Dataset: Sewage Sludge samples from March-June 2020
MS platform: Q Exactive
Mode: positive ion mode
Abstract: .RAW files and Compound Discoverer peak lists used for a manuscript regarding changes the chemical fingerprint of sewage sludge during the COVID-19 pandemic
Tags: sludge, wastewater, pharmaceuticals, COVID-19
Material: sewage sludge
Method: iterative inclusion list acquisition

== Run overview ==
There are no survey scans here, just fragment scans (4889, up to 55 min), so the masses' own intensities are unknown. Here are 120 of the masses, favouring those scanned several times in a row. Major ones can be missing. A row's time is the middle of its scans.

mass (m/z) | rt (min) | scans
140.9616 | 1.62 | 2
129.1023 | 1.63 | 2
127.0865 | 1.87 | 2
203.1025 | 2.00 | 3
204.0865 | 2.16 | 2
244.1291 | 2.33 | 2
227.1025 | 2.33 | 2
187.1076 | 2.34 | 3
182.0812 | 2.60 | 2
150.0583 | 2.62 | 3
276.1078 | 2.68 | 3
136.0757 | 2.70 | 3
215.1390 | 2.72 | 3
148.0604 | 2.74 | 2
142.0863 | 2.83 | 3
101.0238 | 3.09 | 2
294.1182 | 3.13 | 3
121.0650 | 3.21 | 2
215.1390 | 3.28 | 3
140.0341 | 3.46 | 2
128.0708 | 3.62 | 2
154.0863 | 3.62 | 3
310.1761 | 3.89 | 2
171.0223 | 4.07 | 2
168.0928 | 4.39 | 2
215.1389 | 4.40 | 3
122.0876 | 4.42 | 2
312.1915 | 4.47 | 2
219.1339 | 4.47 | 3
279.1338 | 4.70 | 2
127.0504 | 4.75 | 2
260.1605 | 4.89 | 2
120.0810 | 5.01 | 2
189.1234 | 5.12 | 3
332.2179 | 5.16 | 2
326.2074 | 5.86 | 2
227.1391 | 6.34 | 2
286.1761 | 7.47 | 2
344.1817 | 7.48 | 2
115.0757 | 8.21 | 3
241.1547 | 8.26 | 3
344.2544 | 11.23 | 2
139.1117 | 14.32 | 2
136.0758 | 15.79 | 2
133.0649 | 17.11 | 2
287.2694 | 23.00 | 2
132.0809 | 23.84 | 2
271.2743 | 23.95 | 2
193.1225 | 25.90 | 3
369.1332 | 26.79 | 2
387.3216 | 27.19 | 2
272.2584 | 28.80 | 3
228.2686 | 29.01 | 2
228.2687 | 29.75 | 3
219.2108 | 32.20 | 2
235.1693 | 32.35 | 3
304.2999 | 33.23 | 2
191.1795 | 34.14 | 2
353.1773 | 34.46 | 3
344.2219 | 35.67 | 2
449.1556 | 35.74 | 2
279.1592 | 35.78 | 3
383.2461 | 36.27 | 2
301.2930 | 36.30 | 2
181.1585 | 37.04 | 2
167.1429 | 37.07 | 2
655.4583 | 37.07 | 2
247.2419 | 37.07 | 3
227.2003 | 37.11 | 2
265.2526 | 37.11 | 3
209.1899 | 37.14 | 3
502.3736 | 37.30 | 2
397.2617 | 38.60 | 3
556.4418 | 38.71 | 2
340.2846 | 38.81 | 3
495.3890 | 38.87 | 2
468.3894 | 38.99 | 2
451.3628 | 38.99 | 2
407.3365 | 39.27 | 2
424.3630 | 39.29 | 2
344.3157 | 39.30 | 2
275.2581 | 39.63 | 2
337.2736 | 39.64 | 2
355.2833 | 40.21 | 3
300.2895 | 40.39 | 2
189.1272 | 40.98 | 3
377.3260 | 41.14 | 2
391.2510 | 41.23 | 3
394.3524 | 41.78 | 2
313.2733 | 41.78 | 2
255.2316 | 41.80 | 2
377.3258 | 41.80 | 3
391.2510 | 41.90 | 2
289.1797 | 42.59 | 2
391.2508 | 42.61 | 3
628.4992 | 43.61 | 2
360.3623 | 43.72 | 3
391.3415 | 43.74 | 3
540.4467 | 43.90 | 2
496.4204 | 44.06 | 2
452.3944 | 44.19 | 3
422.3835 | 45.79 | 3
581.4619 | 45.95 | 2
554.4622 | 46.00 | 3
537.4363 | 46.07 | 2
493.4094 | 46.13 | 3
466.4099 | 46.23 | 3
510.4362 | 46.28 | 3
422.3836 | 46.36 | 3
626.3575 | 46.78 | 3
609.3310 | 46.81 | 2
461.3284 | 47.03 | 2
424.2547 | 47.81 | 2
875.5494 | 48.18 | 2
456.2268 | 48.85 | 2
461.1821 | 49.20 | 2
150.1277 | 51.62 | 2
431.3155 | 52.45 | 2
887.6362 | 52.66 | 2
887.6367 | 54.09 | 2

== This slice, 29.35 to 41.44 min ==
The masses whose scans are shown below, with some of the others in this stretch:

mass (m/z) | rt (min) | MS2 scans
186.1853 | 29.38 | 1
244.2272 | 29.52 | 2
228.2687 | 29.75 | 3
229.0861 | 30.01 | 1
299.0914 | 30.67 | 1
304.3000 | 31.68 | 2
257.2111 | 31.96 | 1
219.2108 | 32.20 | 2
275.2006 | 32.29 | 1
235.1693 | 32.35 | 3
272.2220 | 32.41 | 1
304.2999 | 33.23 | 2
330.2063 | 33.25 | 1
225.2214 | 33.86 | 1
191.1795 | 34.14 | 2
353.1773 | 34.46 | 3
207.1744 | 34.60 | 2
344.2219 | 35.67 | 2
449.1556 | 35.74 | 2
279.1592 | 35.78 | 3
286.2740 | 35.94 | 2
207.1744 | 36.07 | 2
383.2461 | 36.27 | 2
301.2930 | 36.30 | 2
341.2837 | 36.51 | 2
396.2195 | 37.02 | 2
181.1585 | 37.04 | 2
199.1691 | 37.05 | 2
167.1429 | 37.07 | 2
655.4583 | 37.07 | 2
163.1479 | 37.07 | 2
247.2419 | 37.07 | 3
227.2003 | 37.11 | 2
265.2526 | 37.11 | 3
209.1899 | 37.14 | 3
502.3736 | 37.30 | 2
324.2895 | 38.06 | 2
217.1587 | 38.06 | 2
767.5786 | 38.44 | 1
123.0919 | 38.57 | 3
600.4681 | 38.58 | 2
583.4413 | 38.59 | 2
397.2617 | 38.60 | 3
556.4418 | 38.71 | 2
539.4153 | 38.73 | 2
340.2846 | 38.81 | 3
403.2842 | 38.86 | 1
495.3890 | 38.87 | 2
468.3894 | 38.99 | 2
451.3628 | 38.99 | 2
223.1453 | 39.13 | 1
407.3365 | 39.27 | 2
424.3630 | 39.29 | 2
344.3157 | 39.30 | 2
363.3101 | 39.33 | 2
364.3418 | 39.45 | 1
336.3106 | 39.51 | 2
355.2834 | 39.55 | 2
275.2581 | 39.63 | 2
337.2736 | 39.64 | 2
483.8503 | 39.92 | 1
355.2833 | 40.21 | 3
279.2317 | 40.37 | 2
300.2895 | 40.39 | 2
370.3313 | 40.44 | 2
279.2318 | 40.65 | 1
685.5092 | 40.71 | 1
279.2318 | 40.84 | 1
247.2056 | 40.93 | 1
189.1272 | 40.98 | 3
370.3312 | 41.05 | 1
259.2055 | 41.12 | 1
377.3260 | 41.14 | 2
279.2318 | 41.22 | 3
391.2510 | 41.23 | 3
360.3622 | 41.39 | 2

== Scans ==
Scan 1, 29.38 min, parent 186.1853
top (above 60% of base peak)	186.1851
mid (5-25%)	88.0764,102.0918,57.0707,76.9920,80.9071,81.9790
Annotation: Ion C11H24NO+, likely [M+H]+ of C11H23NO; structure open.
Fragment ions:
  m/z 186.1851 C11H24NO+ (precursor)
  m/z 102.0918 C5H12NO+ (C6H12 lost)
  m/z 88.0764 C4H10NO+ (C7H14 lost)
  m/z 57.0707 C4H9+ (C7H15NO lost)

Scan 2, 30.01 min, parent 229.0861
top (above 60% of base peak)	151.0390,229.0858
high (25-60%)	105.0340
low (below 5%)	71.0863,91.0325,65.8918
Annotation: Ion C14H13O3+, likely [M+H]+ of C14H12O3; structure open.
Fragment ions:
  m/z 229.0858 C14H13O3+ (precursor)
  m/z 151.0390 C8H7O3+ (C6H6 lost)
  m/z 105.0340 C7H5O+ (C7H8O2 lost)
Structure candidates for C14H12O3 [M+H]+, most likely first:
  oxybenzone, COc1ccc(C(=O)c2ccccc2)c(O)c1, p=44%
  (2-hydroxy-5-methoxyphenyl)-phenylmethanone, COc1ccc(O)c(C(=O)c2ccccc2)c1, p=7%
  (4-hydroxy-3-methoxyphenyl)-phenylmethanone, COc1cc(C(=O)c2ccccc2)ccc1O, p=5%
  something else, p=44%

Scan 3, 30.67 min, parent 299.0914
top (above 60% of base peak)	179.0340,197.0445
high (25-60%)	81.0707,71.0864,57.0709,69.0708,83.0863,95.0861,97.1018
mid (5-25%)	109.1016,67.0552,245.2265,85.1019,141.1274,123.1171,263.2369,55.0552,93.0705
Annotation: Composition C17H15O5+; not identified further.
Fragment ions:
  m/z 197.0445 C9H9O5+ (C8H6 lost)
  m/z 179.0340 C9H7O4+ (C8H8O lost)
  m/z 93.0705 C7H9+
  m/z 81.0707 C6H9+
  m/z 69.0708 C5H9+
  m/z 67.0552 C5H7+
  m/z 55.0552 C4H7+
Structure candidates for C17H14O5 [M+H]+, most likely first:
  Isoneobavachalcone, COc1cc(O)c(C=O)cc1C(=O)C=Cc1ccc(O)cc1, p=7%
  COc1cc(O)c(C(=O)C=Cc2ccc(O)cc2)cc1C=O, p=6%
  something else, p=87%

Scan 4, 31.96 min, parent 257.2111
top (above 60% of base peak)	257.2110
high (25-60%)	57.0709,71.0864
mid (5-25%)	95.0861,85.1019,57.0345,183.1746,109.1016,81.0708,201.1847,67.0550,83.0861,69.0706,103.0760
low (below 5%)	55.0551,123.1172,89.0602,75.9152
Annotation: Composition C15H29O3+; not identified further.
Fragment ions:
  m/z 257.2110 C15H29O3+ (precursor)
  m/z 183.1746 C12H23O+ (C3H6O2 lost)
  m/z 123.1172 C9H15+ (C6H14O3 lost)
  m/z 109.1016 C8H13+ (C7H16O3 lost)
  m/z 103.0760 C5H11O2+ (C10H18O lost)
  m/z 95.0861 C7H11+ (C8H18O3 lost)
  m/z 85.1019 C6H13+ (C9H16O3 lost)
  m/z 83.0861 C6H11+ (C9H18O3 lost)
  m/z 81.0708 C6H9+ (C9H20O3 lost)
  m/z 71.0864 C5H11+ (C10H18O3 lost)
  m/z 69.0706 C5H9+ (C10H20O3 lost)
  m/z 67.0550 C5H7+ (C10H22O3 lost)
  m/z 57.0709 C4H9+
  m/z 57.0345 C3H5O+
  m/z 55.0551 C4H7+

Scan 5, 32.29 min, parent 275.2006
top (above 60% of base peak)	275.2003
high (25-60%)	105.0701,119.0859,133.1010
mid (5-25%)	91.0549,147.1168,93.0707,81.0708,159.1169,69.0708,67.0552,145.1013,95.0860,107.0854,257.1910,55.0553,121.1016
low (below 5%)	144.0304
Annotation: Composition C18H27O2+; not identified further.
Fragment ions:
  m/z 275.2003 C18H27O2+ (precursor)
  m/z 257.1910 C18H25O+ (H2O lost)
  m/z 159.1169 C12H15+ (C6H12O2 lost)
  m/z 147.1168 C11H15+ (C7H12O2 lost)
  m/z 145.1013 C11H13+ (C7H14O2 lost)
  m/z 133.1010 C10H13+ (C8H14O2 lost)
  m/z 121.1016 C9H13+ (C9H14O2 lost)
  m/z 119.0859 C9H11+ (C9H16O2 lost)
  m/z 107.0854 C8H11+ (C10H16O2 lost)
  m/z 105.0701 C8H9+ (C10H18O2 lost)
  m/z 95.0860 C7H11+ (C11H16O2 lost)
  m/z 93.0707 C7H9+ (C11H18O2 lost)
  m/z 91.0549 C7H7+ (C11H20O2 lost)
  m/z 81.0708 C6H9+ (C12H18O2 lost)
  m/z 69.0708 C5H9+
  m/z 67.0552 C5H7+
  m/z 55.0553 C4H7+

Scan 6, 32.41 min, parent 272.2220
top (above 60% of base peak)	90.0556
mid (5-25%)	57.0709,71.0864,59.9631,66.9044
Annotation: Ion C15H30NO3+, likely [M+H]+ of C15H29NO3; structure open.
Fragment ions:
  m/z 90.0556 C3H8NO2+ (C12H22O lost)
  m/z 71.0864 C5H11+
  m/z 57.0709 C4H9+

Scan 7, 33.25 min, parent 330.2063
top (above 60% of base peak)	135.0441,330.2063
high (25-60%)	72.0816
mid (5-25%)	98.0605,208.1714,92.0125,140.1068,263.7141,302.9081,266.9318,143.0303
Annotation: Ion C20H28NO3+, likely [M+H]+ of C20H27NO3; structure open.
Fragment ions:
  m/z 330.2063 C20H28NO3+ (precursor)
  m/z 208.1714 C13H22NO+ (C7H6O2 lost)
  m/z 140.1068 C8H14NO+ (C12H14O2 lost)
  m/z 135.0441 C8H7O2+ (C12H21NO lost)
  m/z 98.0605 C5H8NO+
  m/z 72.0816 C4H10N+

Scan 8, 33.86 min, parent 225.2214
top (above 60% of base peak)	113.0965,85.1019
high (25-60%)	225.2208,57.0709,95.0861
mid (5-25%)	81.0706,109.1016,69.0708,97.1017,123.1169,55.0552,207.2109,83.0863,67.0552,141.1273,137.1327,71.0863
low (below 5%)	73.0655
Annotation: Composition C15H29O+; not identified further.
Fragment ions:
  m/z 225.2208 C15H29O+ (precursor)
  m/z 207.2109 C15H27+ (H2O lost)
  m/z 141.1273 C9H17O+ (C6H12 lost)
  m/z 137.1327 C10H17+ (C5H12O lost)
  m/z 123.1169 C9H15+ (C6H14O lost)
  m/z 113.0965 C7H13O+ (C8H16 lost)
  m/z 109.1016 C8H13+ (C7H16O lost)
  m/z 97.1017 C7H13+ (C8H16O lost)
  m/z 95.0861 C7H11+ (C8H18O lost)
  m/z 85.1019 C6H13+ (C9H16O lost)
  m/z 83.0863 C6H11+ (C9H18O lost)
  m/z 81.0706 C6H9+ (C9H20O lost)
  m/z 73.0655 C4H9O+ (C11H20 lost)
  m/z 71.0863 C5H11+ (C10H18O lost)
  m/z 69.0708 C5H9+ (C10H20O lost)
  m/z 67.0552 C5H7+ (C10H22O lost)
  m/z 57.0709 C4H9+ (C11H20O lost)
  m/z 55.0552 C4H7+ (C11H22O lost)

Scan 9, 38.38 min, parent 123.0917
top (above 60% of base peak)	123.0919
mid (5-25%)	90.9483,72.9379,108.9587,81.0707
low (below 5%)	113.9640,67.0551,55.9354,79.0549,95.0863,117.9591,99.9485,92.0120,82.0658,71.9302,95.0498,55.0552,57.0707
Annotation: Likely inorganic or metal-containing ion. A better scan would help confirm this.

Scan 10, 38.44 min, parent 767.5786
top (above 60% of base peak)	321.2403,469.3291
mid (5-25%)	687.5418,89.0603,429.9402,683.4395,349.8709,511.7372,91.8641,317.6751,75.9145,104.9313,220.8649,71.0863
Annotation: Fragments with one fitting formula: 89.0603 C4H9O2+, 71.0863 C5H11+. No formula scored well. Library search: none.

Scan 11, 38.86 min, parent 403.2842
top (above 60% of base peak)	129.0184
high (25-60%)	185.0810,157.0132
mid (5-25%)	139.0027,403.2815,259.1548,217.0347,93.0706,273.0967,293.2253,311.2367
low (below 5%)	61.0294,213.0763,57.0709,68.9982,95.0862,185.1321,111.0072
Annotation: Fragments with one fitting formula: 129.0184 C5H5O4+, 93.0706 C7H9+. No formula scored well. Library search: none.

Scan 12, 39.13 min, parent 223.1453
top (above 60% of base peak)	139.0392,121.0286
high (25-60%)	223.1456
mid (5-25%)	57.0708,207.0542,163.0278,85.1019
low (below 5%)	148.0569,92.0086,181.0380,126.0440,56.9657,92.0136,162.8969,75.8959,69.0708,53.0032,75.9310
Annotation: Fragments with one fitting formula: 121.0286 C7H5O2+, 85.1019 C6H13+. No formula scored well. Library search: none.

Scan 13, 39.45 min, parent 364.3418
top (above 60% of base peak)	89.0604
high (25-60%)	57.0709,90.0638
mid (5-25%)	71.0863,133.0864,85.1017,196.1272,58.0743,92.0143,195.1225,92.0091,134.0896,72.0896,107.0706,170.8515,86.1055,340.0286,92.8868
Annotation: Fragments with one fitting formula: 133.0864 C6H13O3+, 107.0706 C4H11O3+, 89.0604 C4H9O2+, 85.1017 C6H13+. Commonly read as 133.0864 (polyethylene glycol unit), 89.0604 (polyethylene glycol unit), though other structures fit. No formula scored well. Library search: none.

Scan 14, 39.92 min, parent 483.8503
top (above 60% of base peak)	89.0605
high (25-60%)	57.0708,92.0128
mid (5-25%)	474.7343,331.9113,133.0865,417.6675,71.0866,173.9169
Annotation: Fragments with one fitting formula: 133.0865 C6H13O3+, 89.0605 C4H9O2+. Commonly read as 133.0865 (polyethylene glycol unit), 89.0605 (polyethylene glycol unit), though other structures fit. No formula scored well. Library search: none.

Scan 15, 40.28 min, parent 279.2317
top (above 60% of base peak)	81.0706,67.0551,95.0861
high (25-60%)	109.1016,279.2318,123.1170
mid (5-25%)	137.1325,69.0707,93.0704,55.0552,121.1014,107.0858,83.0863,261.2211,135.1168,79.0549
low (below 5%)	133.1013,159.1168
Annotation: Composition C18H31O2+; not identified further.
Fragment ions:
  m/z 279.2318 C18H31O2+ (precursor)
  m/z 137.1325 C10H17+ (C8H14O2 lost)
  m/z 135.1168 C10H15+ (C8H16O2 lost)
  m/z 133.1013 C10H13+ (C8H18O2 lost)
  m/z 123.1170 C9H15+ (C9H16O2 lost)
  m/z 121.1014 C9H13+ (C9H18O2 lost)
  m/z 109.1016 C8H13+ (C10H18O2 lost)
  m/z 107.0858 C8H11+ (C10H20O2 lost)
  m/z 95.0861 C7H11+ (C11H20O2 lost)
  m/z 93.0704 C7H9+ (C11H22O2 lost)
  m/z 83.0863 C6H11+ (C12H20O2 lost)
  m/z 81.0706 C6H9+ (C12H22O2 lost)
  m/z 79.0549 C6H7+
  m/z 69.0707 C5H9+
  m/z 67.0551 C5H7+
  m/z 55.0552 C4H7+

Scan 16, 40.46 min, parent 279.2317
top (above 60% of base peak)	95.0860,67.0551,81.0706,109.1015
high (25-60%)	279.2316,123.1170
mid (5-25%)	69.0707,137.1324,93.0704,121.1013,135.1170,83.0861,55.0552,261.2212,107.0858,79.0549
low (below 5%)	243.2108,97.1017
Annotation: Composition C18H31O2+; not identified further.
Fragment ions:
  m/z 279.2316 C18H31O2+ (precursor)
  m/z 243.2108 C18H27+ (2 H2O lost)
  m/z 137.1324 C10H17+ (C8H14O2 lost)
  m/z 135.1170 C10H15+ (C8H16O2 lost)
  m/z 123.1170 C9H15+ (C9H16O2 lost)
  m/z 121.1013 C9H13+ (C9H18O2 lost)
  m/z 109.1015 C8H13+ (C10H18O2 lost)
  m/z 107.0858 C8H11+ (C10H20O2 lost)
  m/z 95.0860 C7H11+ (C11H20O2 lost)
  m/z 93.0704 C7H9+ (C11H22O2 lost)
  m/z 83.0861 C6H11+ (C12H20O2 lost)
  m/z 81.0706 C6H9+ (C12H22O2 lost)
  m/z 79.0549 C6H7+
  m/z 69.0707 C5H9+
  m/z 67.0551 C5H7+
  m/z 55.0552 C4H7+

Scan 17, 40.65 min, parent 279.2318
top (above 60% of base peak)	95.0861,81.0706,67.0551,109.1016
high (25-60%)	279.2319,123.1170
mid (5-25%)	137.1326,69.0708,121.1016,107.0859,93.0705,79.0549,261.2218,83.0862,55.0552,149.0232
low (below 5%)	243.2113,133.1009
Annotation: Composition C18H31O2+; not identified further.
Fragment ions:
  m/z 279.2319 C18H31O2+ (precursor)
  m/z 261.2218 C18H29O+ (H2O lost)
  m/z 243.2113 C18H27+ (2 H2O lost)
  m/z 137.1326 C10H17+ (C8H14O2 lost)
  m/z 133.1009 C10H13+ (C8H18O2 lost)
  m/z 123.1170 C9H15+ (C9H16O2 lost)
  m/z 121.1016 C9H13+ (C9H18O2 lost)
  m/z 109.1016 C8H13+ (C10H18O2 lost)
  m/z 107.0859 C8H11+ (C10H20O2 lost)
  m/z 95.0861 C7H11+ (C11H20O2 lost)
  m/z 93.0705 C7H9+ (C11H22O2 lost)
  m/z 83.0862 C6H11+ (C12H20O2 lost)
  m/z 81.0706 C6H9+ (C12H22O2 lost)
  m/z 79.0549 C6H7+
  m/z 69.0708 C5H9+
  m/z 67.0551 C5H7+
  m/z 55.0552 C4H7+

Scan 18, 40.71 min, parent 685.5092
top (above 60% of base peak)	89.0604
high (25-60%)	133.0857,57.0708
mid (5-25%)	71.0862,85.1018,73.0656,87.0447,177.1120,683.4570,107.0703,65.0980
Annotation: Ion C35H73O12+, likely [M+H]+ of C35H72O12; structure open.
Fragment ions:
  m/z 177.1120 C8H17O4+
  m/z 133.0857 C6H13O3+
  m/z 107.0703 C4H11O3+
  m/z 89.0604 C4H9O2+
  m/z 87.0447 C4H7O2+
  m/z 85.1018 C6H13+
  m/z 73.0656 C4H9O+
  m/z 71.0862 C5H11+
  m/z 57.0708 C4H9+

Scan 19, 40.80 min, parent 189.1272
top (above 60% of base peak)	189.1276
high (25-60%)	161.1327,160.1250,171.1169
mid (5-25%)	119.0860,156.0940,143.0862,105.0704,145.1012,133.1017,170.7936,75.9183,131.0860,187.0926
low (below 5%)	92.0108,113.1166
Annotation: Composition C13H17O+; not identified further.
Fragment ions:
  m/z 189.1276 C13H17O+ (precursor)
  m/z 171.1169 C13H15+ (H2O lost)
  m/z 161.1327 C12H17+ (CO lost)
  m/z 160.1250 C12H16+•
  m/z 156.0940 C12H12+•
  m/z 145.1012 C11H13+ (C2H4O lost)
  m/z 143.0862 C11H11+ (C2H6O lost)
  m/z 133.1017 C10H13+ (C3H4O lost)
  m/z 131.0860 C10H11+ (C3H6O lost)
  m/z 119.0860 C9H11+ (C4H6O lost)
  m/z 105.0704 C8H9+ (C5H8O lost)

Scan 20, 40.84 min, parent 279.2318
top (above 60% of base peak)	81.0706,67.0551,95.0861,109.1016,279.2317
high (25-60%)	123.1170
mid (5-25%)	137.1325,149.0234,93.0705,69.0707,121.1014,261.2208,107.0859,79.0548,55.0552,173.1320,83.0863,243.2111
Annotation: Composition C18H31O2+; not identified further.
Fragment ions:
  m/z 279.2317 C18H31O2+ (precursor)
  m/z 243.2111 C18H27+ (2 H2O lost)
  m/z 137.1325 C10H17+ (C8H14O2 lost)
  m/z 123.1170 C9H15+ (C9H16O2 lost)
  m/z 121.1014 C9H13+ (C9H18O2 lost)
  m/z 109.1016 C8H13+ (C10H18O2 lost)
  m/z 107.0859 C8H11+ (C10H20O2 lost)
  m/z 95.0861 C7H11+ (C11H20O2 lost)
  m/z 93.0705 C7H9+ (C11H22O2 lost)
  m/z 83.0863 C6H11+ (C12H20O2 lost)
  m/z 81.0706 C6H9+ (C12H22O2 lost)
  m/z 79.0548 C6H7+
  m/z 69.0707 C5H9+
  m/z 67.0551 C5H7+
  m/z 55.0552 C4H7+

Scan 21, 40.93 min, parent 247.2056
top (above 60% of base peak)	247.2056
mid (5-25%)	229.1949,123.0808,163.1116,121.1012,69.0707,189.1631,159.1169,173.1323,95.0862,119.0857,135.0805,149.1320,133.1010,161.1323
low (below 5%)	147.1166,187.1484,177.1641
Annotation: Composition C17H27O+; not identified further.
Fragment ions:
  m/z 247.2056 C17H27O+ (precursor)
  m/z 187.1484 C14H19+ (C3H8O lost)
  m/z 177.1641 C13H21+ (C4H6O lost)
  m/z 173.1323 C13H17+ (C4H10O lost)
  m/z 163.1116 C11H15O+ (C6H12 lost)
  m/z 161.1323 C12H17+ (C5H10O lost)
  m/z 159.1169 C12H15+ (C5H12O lost)
  m/z 147.1166 C11H15+ (C6H12O lost)
  m/z 135.0805 C9H11O+ (C8H16 lost)
  m/z 133.1010 C10H13+ (C7H14O lost)
  m/z 123.0808 C8H11O+ (C9H16 lost)
  m/z 121.1012 C9H13+ (C8H14O lost)
  m/z 119.0857 C9H11+ (C8H16O lost)
  m/z 95.0862 C7H11+ (C10H16O lost)
  m/z 69.0707 C5H9+ (C12H18O lost)
Structure candidates for C17H26O [M+H]+, most likely first:
  Acetylcedrene, CC(=O)C1=C(C)C2CC3(C1)C(C)CCC3C2(C)C, p=9%
  C=C1CCC23CC1C(C)(C)C2C(C(C)=O)CC3C, p=4%
  something else, p=87%

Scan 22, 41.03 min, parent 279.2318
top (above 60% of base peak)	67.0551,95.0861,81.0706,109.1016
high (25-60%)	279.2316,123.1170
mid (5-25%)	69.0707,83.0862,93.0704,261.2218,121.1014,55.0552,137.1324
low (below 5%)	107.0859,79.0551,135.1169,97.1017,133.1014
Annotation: Composition C18H31O2+; not identified further. Likely class: Fatty Acyls.
Fragment ions:
  m/z 279.2316 C18H31O2+ (precursor)
  m/z 261.2218 C18H29O+ (H2O lost)
  m/z 137.1324 C10H17+ (C8H14O2 lost)
  m/z 135.1169 C10H15+ (C8H16O2 lost)
  m/z 123.1170 C9H15+ (C9H16O2 lost)
  m/z 121.1014 C9H13+ (C9H18O2 lost)
  m/z 109.1016 C8H13+ (C10H18O2 lost)
  m/z 107.0859 C8H11+ (C10H20O2 lost)
  m/z 97.1017 C7H13+ (C11H18O2 lost)
  m/z 95.0861 C7H11+ (C11H20O2 lost)
  m/z 93.0704 C7H9+ (C11H22O2 lost)
  m/z 83.0862 C6H11+ (C12H20O2 lost)
  m/z 81.0706 C6H9+ (C12H22O2 lost)
  m/z 79.0551 C6H7+
  m/z 69.0707 C5H9+
  m/z 67.0551 C5H7+
  m/z 55.0552 C4H7+

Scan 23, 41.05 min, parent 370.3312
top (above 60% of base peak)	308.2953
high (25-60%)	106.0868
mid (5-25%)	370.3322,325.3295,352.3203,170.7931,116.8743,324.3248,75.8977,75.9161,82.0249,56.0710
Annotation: Composition C22H44NO3+; not identified further.
Fragment ions:
  m/z 370.3322 C22H44NO3+ (precursor)
  m/z 308.2953 C20H38NO+ (C2H6O2 lost)
  m/z 106.0868 C4H12NO2+

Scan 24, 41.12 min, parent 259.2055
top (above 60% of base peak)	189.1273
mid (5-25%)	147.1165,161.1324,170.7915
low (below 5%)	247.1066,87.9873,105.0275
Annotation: Composition C18H27O+; not identified further.
Fragment ions:
  m/z 189.1273 C13H17O+ (C5H10 lost)
  m/z 161.1324 C12H17+ (C6H10O lost)
  m/z 147.1165 C11H15+ (C7H12O lost)

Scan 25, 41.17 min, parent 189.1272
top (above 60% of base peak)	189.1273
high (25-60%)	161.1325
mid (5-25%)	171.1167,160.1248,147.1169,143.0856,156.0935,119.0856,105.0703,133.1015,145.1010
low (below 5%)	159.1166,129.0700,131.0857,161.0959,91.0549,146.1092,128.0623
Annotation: Composition C13H17O+; not identified further.
Fragment ions:
  m/z 189.1273 C13H17O+ (precursor)
  m/z 171.1167 C13H15+ (H2O lost)
  m/z 161.1325 C12H17+ (CO lost)
  m/z 161.0959 C11H13O+ (C2H4 lost)
  m/z 160.1248 C12H16+•
  m/z 159.1166 C12H15+ (CH2O lost)
  m/z 156.0935 C12H12+•
  m/z 147.1169 C11H15+ (C2H2O lost)
  m/z 145.1010 C11H13+ (C2H4O lost)
  m/z 143.0856 C11H11+ (C2H6O lost)
  m/z 133.1015 C10H13+ (C3H4O lost)
  m/z 131.0857 C10H11+ (C3H6O lost)
  m/z 129.0700 C10H9+ (C3H8O lost)
  m/z 119.0856 C9H11+ (C4H6O lost)
  m/z 105.0703 C8H9+ (C5H8O lost)
  m/z 91.0549 C7H7+ (C6H10O lost)

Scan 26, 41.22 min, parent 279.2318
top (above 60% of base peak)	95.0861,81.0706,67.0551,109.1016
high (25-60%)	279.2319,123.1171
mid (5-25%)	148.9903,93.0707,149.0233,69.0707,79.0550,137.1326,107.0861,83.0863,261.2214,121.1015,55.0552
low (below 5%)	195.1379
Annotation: Composition C18H31O2+; not identified further.
Fragment ions:
  m/z 279.2319 C18H31O2+ (precursor)
  m/z 261.2214 C18H29O+ (H2O lost)
  m/z 195.1379 C12H19O2+ (C6H12 lost)
  m/z 137.1326 C10H17+ (C8H14O2 lost)
  m/z 123.1171 C9H15+ (C9H16O2 lost)
  m/z 121.1015 C9H13+ (C9H18O2 lost)
  m/z 109.1016 C8H13+ (C10H18O2 lost)
  m/z 107.0861 C8H11+ (C10H20O2 lost)
  m/z 95.0861 C7H11+ (C11H20O2 lost)
  m/z 93.0707 C7H9+ (C11H22O2 lost)
  m/z 83.0863 C6H11+ (C12H20O2 lost)
  m/z 81.0706 C6H9+ (C12H22O2 lost)
  m/z 79.0550 C6H7+
  m/z 69.0707 C5H9+
  m/z 67.0551 C5H7+
  m/z 55.0552 C4H7+

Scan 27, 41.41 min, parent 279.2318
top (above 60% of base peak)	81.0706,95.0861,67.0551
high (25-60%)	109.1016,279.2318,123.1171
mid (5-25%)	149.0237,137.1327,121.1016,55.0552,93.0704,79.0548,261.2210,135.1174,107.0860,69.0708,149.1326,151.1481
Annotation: Composition C18H31O2+; not identified further. Likely class: Fatty Acyls. May be an in-source fragment.
Fragment ions:
  m/z 279.2318 C18H31O2+ (precursor)
  m/z 151.1481 C11H19+ (C7H12O2 lost)
  m/z 149.1326 C11H17+ (C7H14O2 lost)
  m/z 137.1327 C10H17+ (C8H14O2 lost)
  m/z 135.1174 C10H15+ (C8H16O2 lost)
  m/z 123.1171 C9H15+ (C9H16O2 lost)
  m/z 121.1016 C9H13+ (C9H18O2 lost)
  m/z 109.1016 C8H13+ (C10H18O2 lost)
  m/z 107.0860 C8H11+ (C10H20O2 lost)
  m/z 95.0861 C7H11+ (C11H20O2 lost)
  m/z 93.0704 C7H9+ (C11H22O2 lost)
  m/z 81.0706 C6H9+ (C12H22O2 lost)
  m/z 79.0548 C6H7+
  m/z 69.0708 C5H9+
  m/z 67.0551 C5H7+
  m/z 55.0552 C4H7+

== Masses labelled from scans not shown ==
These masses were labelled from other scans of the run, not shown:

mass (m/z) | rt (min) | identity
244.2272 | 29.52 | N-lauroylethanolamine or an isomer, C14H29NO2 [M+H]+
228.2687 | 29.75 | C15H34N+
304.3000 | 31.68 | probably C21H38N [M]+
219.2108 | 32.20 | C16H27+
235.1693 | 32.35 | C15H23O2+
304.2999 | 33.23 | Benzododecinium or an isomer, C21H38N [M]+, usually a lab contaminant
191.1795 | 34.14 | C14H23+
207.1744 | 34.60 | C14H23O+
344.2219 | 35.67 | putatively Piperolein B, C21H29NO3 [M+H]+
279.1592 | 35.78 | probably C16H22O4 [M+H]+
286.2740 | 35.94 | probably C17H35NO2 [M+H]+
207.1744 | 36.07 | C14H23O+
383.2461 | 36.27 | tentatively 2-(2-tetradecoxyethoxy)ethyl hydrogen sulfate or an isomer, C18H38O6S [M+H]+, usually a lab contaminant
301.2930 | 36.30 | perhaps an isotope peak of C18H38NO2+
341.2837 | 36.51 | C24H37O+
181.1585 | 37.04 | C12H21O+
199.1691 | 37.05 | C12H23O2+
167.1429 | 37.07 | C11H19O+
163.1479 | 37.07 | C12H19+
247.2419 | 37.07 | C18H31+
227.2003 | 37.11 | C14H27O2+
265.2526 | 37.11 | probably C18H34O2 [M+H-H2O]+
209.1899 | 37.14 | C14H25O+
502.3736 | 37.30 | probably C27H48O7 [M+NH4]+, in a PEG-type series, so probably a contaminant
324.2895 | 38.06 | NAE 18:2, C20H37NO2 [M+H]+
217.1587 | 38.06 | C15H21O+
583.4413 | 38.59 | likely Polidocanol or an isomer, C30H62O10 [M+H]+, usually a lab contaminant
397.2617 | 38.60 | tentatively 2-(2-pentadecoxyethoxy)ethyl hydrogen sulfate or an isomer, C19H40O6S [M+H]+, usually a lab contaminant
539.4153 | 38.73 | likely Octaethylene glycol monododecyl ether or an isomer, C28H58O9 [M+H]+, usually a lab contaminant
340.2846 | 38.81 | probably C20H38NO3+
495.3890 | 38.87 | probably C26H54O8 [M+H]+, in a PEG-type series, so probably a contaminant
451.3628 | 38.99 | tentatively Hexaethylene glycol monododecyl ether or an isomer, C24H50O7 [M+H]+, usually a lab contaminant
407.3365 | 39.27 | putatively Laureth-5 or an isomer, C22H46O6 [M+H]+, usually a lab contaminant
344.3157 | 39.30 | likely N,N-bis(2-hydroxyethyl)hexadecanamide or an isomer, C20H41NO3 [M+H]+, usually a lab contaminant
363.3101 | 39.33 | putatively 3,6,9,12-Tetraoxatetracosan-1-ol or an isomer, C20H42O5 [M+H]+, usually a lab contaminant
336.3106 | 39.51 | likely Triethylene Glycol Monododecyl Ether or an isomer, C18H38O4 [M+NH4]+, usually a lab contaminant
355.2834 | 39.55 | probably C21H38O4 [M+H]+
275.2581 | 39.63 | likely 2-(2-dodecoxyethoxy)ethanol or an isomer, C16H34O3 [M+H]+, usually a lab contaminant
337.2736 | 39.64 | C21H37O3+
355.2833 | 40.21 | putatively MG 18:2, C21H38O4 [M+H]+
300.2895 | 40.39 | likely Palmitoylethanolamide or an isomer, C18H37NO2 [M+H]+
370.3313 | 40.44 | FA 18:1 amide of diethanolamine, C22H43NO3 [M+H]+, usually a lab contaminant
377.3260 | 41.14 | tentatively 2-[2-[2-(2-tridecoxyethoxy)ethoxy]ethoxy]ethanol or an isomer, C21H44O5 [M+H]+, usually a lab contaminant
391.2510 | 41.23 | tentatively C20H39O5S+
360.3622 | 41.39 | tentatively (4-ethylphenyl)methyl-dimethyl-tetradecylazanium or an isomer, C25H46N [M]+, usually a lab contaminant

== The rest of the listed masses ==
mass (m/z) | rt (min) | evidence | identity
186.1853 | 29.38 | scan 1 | probably C11H23NO [M+H]+
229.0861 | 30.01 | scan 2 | probably C14H12O3 [M+H]+
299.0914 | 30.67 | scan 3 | C17H15O5+
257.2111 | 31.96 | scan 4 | C15H29O3+
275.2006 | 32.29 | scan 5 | C18H27O2+
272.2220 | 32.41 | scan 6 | probably C15H29NO3 [M+H]+
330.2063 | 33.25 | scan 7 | probably C20H27NO3 [M+H]+
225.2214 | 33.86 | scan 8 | C15H29O+
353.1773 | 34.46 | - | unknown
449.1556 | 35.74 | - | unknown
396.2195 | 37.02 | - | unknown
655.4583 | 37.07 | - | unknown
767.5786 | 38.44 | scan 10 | unknown
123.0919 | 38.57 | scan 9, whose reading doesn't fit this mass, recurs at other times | unknown (perhaps background, or a peak's tail)
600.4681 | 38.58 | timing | probably [M+NH4]+ of the molecule that gives 583.4413 (likely Polidocanol or an isomer), usually a lab contaminant
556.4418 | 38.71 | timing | probably [M+NH4]+ of the molecule that gives 539.4153 (likely Octaethylene glycol monododecyl ether or an isomer), usually a lab contaminant
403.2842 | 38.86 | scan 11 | unknown
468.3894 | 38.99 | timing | probably [M+NH4]+ of the molecule that gives 451.3628 (tentatively Hexaethylene glycol monododecyl ether or an isomer), usually a lab contaminant
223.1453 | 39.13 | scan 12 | unknown
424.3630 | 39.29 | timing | probably [M+NH4]+ of the molecule that gives 407.3365 (putatively Laureth-5 or an isomer), usually a lab contaminant
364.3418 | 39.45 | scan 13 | unknown
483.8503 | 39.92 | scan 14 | unknown
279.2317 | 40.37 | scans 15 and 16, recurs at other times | C18H31O2+ (perhaps background, or a peak's tail)
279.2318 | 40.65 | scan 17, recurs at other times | C18H31O2+ (perhaps background, or a peak's tail)
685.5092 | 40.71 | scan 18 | probably C35H72O12 [M+H]+, in a PEG-type series, so probably a contaminant
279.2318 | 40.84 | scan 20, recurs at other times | C18H31O2+ (perhaps background, or a peak's tail)
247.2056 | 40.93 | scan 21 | C17H27O+
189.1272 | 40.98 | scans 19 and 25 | C13H17O+
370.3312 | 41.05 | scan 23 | C22H44NO3+
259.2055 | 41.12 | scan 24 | C18H27O+
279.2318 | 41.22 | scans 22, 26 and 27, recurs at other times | C18H31O2+ (perhaps background, or a peak's tail)

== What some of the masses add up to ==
- At 38.59 min, 2 masses probably come from one molecule, likely Polidocanol or an isomer (C30H62O10), usually a lab contaminant: 583.4413 [M+H]+ and 600.4681 [M+NH4]+.
- At 38.73 min, 2 masses probably come from one molecule, likely Octaethylene glycol monododecyl ether or an isomer (C28H58O9), usually a lab contaminant: 539.4153 [M+H]+ and 556.4418 [M+NH4]+.
- At 38.99 min, 2 masses probably come from one molecule, tentatively Hexaethylene glycol monododecyl ether or an isomer (C24H50O7), usually a lab contaminant: 451.3628 [M+H]+ and 468.3894 [M+NH4]+.
- At 39.27 min, 2 masses probably come from one molecule, putatively Laureth-5 or an isomer (C22H46O6), usually a lab contaminant: 407.3365 [M+H]+ and 424.3630 [M+NH4]+.